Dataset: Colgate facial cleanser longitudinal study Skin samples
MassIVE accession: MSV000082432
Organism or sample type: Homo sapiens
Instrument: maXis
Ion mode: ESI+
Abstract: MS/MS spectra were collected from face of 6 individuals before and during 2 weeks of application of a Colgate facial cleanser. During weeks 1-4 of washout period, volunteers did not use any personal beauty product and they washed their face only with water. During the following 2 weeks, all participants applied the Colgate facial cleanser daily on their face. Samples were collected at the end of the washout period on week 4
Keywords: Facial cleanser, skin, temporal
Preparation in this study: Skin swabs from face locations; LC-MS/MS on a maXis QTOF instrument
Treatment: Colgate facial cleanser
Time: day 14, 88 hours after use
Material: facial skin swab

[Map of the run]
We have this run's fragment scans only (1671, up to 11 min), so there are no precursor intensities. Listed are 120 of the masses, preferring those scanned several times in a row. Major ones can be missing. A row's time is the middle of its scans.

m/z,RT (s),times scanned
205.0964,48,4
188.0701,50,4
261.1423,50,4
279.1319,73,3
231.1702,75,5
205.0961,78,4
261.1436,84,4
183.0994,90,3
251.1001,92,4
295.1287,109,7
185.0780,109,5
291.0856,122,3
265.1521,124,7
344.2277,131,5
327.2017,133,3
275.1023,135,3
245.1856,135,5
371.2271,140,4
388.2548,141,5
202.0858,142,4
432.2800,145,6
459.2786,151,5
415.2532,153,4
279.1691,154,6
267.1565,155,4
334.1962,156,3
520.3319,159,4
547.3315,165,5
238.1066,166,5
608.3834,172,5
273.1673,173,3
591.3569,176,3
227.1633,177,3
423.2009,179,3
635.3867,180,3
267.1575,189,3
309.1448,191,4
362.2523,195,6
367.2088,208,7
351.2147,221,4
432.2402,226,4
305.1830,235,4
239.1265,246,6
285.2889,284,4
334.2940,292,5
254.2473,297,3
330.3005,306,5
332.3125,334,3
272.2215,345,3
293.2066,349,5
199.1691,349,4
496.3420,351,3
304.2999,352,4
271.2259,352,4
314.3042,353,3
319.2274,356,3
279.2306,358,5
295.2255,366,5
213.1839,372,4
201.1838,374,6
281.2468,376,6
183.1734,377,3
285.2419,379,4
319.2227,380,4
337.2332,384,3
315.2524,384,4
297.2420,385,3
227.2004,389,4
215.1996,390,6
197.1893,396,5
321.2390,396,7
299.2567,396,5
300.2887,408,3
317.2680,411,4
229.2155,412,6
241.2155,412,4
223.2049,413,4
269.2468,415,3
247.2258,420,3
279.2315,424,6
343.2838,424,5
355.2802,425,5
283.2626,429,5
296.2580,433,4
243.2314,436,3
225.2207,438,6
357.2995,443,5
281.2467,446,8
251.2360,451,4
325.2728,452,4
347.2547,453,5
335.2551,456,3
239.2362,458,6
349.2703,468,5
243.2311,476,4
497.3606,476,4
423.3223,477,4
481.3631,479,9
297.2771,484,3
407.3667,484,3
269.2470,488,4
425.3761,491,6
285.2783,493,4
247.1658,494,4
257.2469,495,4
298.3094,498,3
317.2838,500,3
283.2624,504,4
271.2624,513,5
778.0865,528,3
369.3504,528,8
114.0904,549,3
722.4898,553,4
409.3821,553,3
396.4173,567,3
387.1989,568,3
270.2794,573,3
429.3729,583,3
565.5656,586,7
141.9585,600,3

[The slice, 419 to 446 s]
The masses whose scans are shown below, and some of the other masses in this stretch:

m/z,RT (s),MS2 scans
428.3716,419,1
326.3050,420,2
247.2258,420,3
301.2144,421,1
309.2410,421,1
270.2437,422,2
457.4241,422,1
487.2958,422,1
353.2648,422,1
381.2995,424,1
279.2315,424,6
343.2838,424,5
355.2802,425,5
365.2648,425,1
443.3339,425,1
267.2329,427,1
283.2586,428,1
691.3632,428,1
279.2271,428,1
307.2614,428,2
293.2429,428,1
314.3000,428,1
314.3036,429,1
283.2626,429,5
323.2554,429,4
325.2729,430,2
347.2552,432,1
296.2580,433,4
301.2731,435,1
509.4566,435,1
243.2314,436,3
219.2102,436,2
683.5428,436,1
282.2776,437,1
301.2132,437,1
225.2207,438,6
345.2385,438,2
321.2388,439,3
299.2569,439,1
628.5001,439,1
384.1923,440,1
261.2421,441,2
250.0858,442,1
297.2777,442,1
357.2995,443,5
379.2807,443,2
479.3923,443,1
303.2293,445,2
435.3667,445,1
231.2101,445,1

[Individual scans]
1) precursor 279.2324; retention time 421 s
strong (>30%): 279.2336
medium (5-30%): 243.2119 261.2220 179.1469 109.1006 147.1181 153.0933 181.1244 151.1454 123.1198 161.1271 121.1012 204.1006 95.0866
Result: A weak lead: FA 18:3, C18H30O2, [M+H]+.

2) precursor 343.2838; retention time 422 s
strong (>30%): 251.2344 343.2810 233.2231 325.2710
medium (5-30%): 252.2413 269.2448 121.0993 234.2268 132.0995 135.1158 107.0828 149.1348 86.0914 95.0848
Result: A weak lead: MG 17:1, C20H38O4, [M+H]+. A better scan would help confirm this.
Fragment ions:
95.0848 C7H11+
135.1158 C10H15+
251.2344 C17H31O+
325.2710 C20H37O3+
343.2810 precursor

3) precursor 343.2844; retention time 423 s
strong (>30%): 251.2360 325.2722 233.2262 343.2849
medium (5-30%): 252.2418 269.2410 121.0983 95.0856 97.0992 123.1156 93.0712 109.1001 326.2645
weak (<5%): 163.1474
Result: C20H39O4+; most likely C20H38O4 as [M+H]+. No structure assigned. Class: Glycerolipids.
Fragment ions:
95.0856 C7H11+
109.1001 C8H13+
123.1156 C9H15+
163.1474 C12H19+
233.2262 C17H29+
251.2360 C17H31O+
325.2722 C20H37O3+
343.2849 precursor

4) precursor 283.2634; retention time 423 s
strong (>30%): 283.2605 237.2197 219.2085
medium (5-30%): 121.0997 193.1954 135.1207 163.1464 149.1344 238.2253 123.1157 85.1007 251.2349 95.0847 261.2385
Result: Likely the lipid FA 16:1 ethyl ester (C18H34O2, [M+H]+).
Fragment ions:
85.1007 C6H13+
95.0847 C7H11+
121.0997 C9H13+
123.1157 C9H15+
193.1954 C14H25+
237.2197 C16H29O+
251.2349 C17H31O+
283.2605 precursor

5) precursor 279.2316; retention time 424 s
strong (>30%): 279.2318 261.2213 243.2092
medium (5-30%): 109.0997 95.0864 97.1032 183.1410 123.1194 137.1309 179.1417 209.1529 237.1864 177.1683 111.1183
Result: Ion formula C18H31O2+; adduct and structure open.
Fragment ions:
95.0864 C7H11+
109.0997 C8H13+
179.1417 C12H19O+
209.1529 C13H21O2+
237.1864 C15H25O2+
243.2092 C18H27+
261.2213 C18H29O+
279.2318 precursor

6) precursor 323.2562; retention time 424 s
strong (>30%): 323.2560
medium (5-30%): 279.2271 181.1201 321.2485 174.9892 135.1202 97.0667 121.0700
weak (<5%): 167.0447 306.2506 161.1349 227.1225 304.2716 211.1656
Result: Ion formula probably C20H35O3+. A better scan would help confirm this.

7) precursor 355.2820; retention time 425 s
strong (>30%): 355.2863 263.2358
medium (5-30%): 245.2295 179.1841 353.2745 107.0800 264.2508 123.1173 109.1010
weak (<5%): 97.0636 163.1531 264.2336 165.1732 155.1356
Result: A weak lead: MG 18:2, C21H38O4, [M+H]+.
Fragment ions:
97.0636 C6H9O+
109.1010 C8H13+
123.1173 C9H15+
263.2358 C18H31O+
355.2863 precursor

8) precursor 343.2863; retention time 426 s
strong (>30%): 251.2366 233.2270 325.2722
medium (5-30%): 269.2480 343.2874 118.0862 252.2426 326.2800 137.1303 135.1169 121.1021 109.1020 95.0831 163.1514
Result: C20H39O4+; most likely C20H38O4 as [M+H]+. No structure assigned. Class: Glycerolipids.
Fragment ions:
109.1020 C8H13+
121.1021 C9H13+
135.1169 C10H15+
233.2270 C17H29+
251.2366 C17H31O+
269.2480 C17H33O2+
325.2722 C20H37O3+

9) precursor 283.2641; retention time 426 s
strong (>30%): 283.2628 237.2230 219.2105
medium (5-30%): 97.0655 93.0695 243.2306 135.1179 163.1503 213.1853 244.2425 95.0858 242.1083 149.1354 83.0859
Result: Ion formula C18H35O2+; adduct and structure open. A better scan would help confirm this.

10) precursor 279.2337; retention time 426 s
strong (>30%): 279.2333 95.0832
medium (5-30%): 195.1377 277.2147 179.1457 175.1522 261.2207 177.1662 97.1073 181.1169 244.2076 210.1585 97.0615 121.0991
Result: Ion formula C18H31O2+; adduct and structure open. A better scan would help confirm this. Some main peaks are unassigned, so the spectrum may be mixed.

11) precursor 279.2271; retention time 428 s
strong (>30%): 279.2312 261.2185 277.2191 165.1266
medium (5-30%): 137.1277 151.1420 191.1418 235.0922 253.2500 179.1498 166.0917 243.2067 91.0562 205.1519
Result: Ion formula probably C16H32NaO2+. A better scan would help confirm this.

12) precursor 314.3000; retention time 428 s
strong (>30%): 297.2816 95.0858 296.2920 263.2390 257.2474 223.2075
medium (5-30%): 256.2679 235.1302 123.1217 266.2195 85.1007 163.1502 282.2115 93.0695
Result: Fragments with one fitting formula: 95.0858 C7H11+, 93.0695 C7H9+, 85.1007 C6H13+. No formula scored well. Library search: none.

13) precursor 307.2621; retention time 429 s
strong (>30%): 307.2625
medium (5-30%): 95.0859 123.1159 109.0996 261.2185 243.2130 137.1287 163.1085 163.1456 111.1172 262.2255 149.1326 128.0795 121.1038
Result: Likely the lipid FA 18:3 ethyl ester (C20H34O2, [M+H]+).

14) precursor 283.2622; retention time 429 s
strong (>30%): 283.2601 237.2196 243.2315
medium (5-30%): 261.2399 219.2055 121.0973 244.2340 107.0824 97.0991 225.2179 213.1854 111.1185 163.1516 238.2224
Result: Ion formula C18H35O2+; adduct and structure open. A better scan would help confirm this.

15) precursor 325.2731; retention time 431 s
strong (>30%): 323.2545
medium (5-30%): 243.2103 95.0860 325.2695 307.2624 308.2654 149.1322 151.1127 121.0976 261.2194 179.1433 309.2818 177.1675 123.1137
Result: C20H37O3+; most likely C20H36O3 as [M+H]+. No structure assigned.

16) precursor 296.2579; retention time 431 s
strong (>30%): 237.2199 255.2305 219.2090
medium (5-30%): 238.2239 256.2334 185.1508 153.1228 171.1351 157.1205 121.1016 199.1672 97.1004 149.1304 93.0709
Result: Ion formula probably C18H34NO2+. A better scan would help confirm this.
Fragment ions:
93.0709 C7H9+
97.1004 C7H13+
121.1016 C9H13+
219.2090 C16H27+
237.2199 C16H29O+
255.2305 C16H31O2+

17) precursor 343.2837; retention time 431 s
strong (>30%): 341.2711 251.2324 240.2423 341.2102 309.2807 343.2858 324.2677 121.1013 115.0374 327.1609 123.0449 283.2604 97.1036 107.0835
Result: Ion formula probably C20H39O4+. Some main peaks are unassigned, so the spectrum may be mixed.

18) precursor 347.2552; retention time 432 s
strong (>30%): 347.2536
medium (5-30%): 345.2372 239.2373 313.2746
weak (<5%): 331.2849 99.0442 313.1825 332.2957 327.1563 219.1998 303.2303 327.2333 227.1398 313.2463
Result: Comes out with scan 15, and together they fit one molecule, C20H36O3, as [M+H]+ there and [M+Na]+ here. The ion is then C20H36NaO3+.

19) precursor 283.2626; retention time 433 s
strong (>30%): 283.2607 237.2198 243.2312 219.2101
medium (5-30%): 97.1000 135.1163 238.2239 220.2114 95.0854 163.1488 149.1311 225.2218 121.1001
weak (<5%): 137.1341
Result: C18H35O2+; most likely C18H34O2 as [M+H]+. No structure assigned. Class: Fatty Acyls.
Fragment ions:
95.0854 C7H11+
97.1000 C7H13+
121.1001 C9H13+
135.1163 C10H15+
149.1311 C11H17+
219.2101 C16H27+
225.2218 C15H29O+
237.2198 C16H29O+
243.2312 C15H31O2+
283.2607 precursor

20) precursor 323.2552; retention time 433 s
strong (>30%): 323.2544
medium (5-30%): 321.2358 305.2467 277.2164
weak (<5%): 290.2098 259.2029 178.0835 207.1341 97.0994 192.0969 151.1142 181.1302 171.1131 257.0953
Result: Mass differences fit H2O to 305.2467. No formula scored well. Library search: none.

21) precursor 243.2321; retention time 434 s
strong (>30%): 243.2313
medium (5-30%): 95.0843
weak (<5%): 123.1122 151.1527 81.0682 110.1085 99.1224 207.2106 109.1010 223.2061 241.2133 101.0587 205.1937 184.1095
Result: Ion formula probably C15H31O2+.

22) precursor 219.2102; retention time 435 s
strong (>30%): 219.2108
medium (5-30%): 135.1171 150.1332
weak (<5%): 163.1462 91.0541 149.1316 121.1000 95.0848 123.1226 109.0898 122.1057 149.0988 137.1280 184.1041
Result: Ion formula C16H27+; adduct and structure open.
Fragment ions:
91.0541 C7H7+
95.0848 C7H11+
121.1000 C9H13+
135.1171 C10H15+
149.1316 C11H17+
219.2108 precursor

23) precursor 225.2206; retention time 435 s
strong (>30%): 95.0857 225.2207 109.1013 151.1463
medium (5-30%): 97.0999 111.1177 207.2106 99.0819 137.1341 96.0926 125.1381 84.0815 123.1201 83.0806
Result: Ion formula C15H29O+; adduct and structure open. A better scan would help confirm this.
Fragment ions:
95.0857 C7H11+
97.0999 C7H13+
109.1013 C8H13+
111.1177 C8H15+
207.2106 C15H27+
225.2207 precursor

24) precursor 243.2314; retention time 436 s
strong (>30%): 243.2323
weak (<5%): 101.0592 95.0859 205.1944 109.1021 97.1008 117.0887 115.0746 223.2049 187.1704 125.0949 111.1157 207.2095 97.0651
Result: C15H31O2+; most likely C15H30O2 as [M+H]+. No structure assigned. Class: Fatty Acyls.
Fragment ions:
95.0859 C7H11+
97.0651 C6H9O+
97.1008 C7H13+
101.0592 C5H9O2+
109.1021 C8H13+
111.1157 C8H15+
115.0746 C6H11O2+
125.0949 C8H13O+
187.1704 C11H23O2+
207.2095 C15H27+

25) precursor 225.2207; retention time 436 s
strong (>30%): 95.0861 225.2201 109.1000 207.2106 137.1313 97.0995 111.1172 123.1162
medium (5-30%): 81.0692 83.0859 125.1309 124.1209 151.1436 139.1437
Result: Elutes with scan 24, and the two masses fit one molecule, C15H30O2, as [M+H]+ there and [M+H-H2O]+ here. So this ion is probably C15H29O+.
Fragment ions:
81.0692 C6H9+
83.0859 C6H11+
95.0861 C7H11+
109.1000 C8H13+
111.1172 C8H15+
123.1162 C9H15+
137.1313 C10H17+
207.2106 C15H27+
225.2201 precursor

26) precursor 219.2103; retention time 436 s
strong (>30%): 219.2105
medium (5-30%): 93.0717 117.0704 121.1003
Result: Ion formula probably C16H27+.

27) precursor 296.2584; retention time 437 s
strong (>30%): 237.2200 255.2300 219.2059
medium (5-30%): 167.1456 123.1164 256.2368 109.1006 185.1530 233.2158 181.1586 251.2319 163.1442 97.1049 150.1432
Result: Ion formula probably C18H34NO2+.
Fragment ions:
109.1006 C8H13+
123.1164 C9H15+
181.1586 C12H21O+
185.1530 C11H21O2+
237.2200 C16H29O+
255.2300 C16H31O2+

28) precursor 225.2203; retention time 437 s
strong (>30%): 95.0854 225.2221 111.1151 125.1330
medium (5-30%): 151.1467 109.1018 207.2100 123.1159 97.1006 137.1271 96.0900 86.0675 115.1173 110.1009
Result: Appears at about the same time as scan 24, and together they fit one molecule, C15H30O2, as [M+H]+ there and [M+H-H2O]+ here. That would make the ion C15H29O+.
Fragment ions:
95.0854 C7H11+
97.1006 C7H13+
109.1018 C8H13+
123.1159 C9H15+
125.1330 C9H17+
151.1467 C11H19+
207.2100 C15H27+
225.2221 precursor

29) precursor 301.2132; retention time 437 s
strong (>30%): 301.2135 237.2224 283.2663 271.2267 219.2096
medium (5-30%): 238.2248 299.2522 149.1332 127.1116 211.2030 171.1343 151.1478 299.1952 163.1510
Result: Ion formula probably C20H29O2+. A better scan would help confirm this.

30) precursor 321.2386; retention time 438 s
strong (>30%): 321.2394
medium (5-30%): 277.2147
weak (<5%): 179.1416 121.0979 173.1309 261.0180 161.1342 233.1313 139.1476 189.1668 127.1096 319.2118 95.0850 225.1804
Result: Ion formula probably C18H34NaO3+.

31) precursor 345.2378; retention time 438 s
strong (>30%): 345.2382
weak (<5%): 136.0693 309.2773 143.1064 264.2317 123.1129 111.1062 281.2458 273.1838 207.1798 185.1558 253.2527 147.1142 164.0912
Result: Ion formula probably C20H34NaO3+. Another ion of the same compound would help confirm this.

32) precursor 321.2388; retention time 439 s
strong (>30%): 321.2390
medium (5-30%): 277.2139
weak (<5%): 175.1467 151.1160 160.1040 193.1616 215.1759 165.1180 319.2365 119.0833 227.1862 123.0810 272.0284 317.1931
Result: Ion formula probably C18H34NaO3+.
Chance of each structure for C18H34O3 [M+Na]+:
FA 18:1+1O, CCCCCCCCC1OC1CCCCCCCC(=O)O (9%)
other (91%)
Fragment ions:
123.0810 C8H11O+
321.2390 precursor

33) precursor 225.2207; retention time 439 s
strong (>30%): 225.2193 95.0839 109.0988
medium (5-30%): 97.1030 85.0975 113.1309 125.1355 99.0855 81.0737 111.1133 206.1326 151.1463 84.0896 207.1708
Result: Comes out with scan 24, and the two masses fit one molecule, C15H30O2, as [M+H]+ there and [M+H-H2O]+ here. That would make the ion C15H29O+.

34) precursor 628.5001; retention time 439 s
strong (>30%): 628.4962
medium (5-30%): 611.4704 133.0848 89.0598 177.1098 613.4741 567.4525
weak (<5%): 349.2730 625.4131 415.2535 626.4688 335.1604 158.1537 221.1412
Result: Ion formula probably C32H70NO10+. A better scan would help confirm this.

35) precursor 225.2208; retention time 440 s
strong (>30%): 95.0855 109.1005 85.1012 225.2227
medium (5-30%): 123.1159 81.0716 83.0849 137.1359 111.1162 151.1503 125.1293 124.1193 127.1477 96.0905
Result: Comes out with scan 24, and the two masses fit one molecule, C15H30O2, as [M+H]+ there and [M+H-H2O]+ here. The ion is then C15H29O+.
Fragment ions:
83.0849 C6H11+
85.1012 C6H13+
95.0855 C7H11+
109.1005 C8H13+
111.1162 C8H15+
123.1159 C9H15+
127.1477 C9H19+
225.2227 precursor

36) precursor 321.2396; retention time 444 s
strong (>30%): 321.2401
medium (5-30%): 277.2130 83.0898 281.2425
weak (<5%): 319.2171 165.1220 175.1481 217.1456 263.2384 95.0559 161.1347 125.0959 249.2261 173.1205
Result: Ion formula probably C20H33O3+. A better scan would help confirm this.

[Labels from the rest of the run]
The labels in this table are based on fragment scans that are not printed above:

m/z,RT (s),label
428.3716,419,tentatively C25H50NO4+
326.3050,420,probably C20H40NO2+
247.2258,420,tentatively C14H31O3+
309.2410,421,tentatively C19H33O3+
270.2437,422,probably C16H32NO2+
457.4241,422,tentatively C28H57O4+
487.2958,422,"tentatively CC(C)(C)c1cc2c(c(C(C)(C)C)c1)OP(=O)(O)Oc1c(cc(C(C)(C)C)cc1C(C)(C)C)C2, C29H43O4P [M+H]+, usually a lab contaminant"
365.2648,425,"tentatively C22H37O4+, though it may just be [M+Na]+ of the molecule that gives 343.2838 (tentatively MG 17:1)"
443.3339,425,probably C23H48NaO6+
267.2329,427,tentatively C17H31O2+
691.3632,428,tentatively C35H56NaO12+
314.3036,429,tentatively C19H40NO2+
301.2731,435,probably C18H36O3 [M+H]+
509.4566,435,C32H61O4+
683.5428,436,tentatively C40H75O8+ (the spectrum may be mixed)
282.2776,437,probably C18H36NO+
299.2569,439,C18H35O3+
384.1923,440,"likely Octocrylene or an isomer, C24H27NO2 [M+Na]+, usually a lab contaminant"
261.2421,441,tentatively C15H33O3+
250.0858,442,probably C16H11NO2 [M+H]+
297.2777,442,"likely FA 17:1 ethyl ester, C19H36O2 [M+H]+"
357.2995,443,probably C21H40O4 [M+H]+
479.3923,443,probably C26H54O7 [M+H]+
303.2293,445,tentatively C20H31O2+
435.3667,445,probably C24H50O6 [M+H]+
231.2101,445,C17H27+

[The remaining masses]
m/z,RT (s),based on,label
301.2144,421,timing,probably [M+Na]+ of the molecule that gives 279.2315 (tentatively FA 18:3)
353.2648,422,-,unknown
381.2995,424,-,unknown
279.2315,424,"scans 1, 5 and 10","tentatively FA 18:3, C18H30O2 [M+H]+"
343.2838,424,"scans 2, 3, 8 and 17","tentatively MG 17:1, C20H38O4 [M+H]+"
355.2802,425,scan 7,"tentatively MG 18:2, C21H38O4 [M+H]+"
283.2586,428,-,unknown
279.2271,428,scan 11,tentatively C16H32NaO2+
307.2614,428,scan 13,"likely FA 18:3 ethyl ester, C20H34O2 [M+H]+"
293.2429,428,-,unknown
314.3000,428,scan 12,unknown
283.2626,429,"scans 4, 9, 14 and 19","likely FA 16:1 ethyl ester, C18H34O2 [M+H]+"
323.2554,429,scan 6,tentatively C20H35O3+
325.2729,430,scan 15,probably C20H36O3 [M+H]+
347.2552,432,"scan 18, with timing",probably [M+Na]+ of the molecule that gives 325.2729 (C20H36O3)
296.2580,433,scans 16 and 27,tentatively C18H34NO2+
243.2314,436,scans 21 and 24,probably C15H30O2 [M+H]+
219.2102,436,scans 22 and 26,C16H27+
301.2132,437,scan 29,tentatively C20H29O2+
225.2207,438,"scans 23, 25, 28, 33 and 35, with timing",probably [M+H-H2O]+ of the molecule that gives 243.2314 (C15H30O2)
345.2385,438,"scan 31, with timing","tentatively C20H34NaO3+, though it may just be [M+2Na-H]+ of the molecule that gives 301.2731 (C18H36O3)"
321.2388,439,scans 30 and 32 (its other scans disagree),tentatively C18H34NaO3+
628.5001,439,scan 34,tentatively C32H70NO10+
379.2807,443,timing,probably [M+Na]+ of the molecule that gives 357.2995 (C21H40O4)

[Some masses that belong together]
- At 424 s, 2 masses probably come from one molecule, tentatively FA 18:3 (C18H30O2): 279.2315 [M+H]+ and 301.2144 [M+Na]+.
- At 430 s, 2 masses probably come from one molecule, C20H36O3: 325.2729 [M+H]+ and 347.2552 [M+Na]+.
- At 436 s, 2 masses probably come from one molecule, C15H30O2: 243.2314 [M+H]+ and 225.2207 [M+H-H2O]+.
- At 443 s, 2 masses probably come from one molecule, C21H40O4: 357.2995 [M+H]+ and 379.2807 [M+Na]+.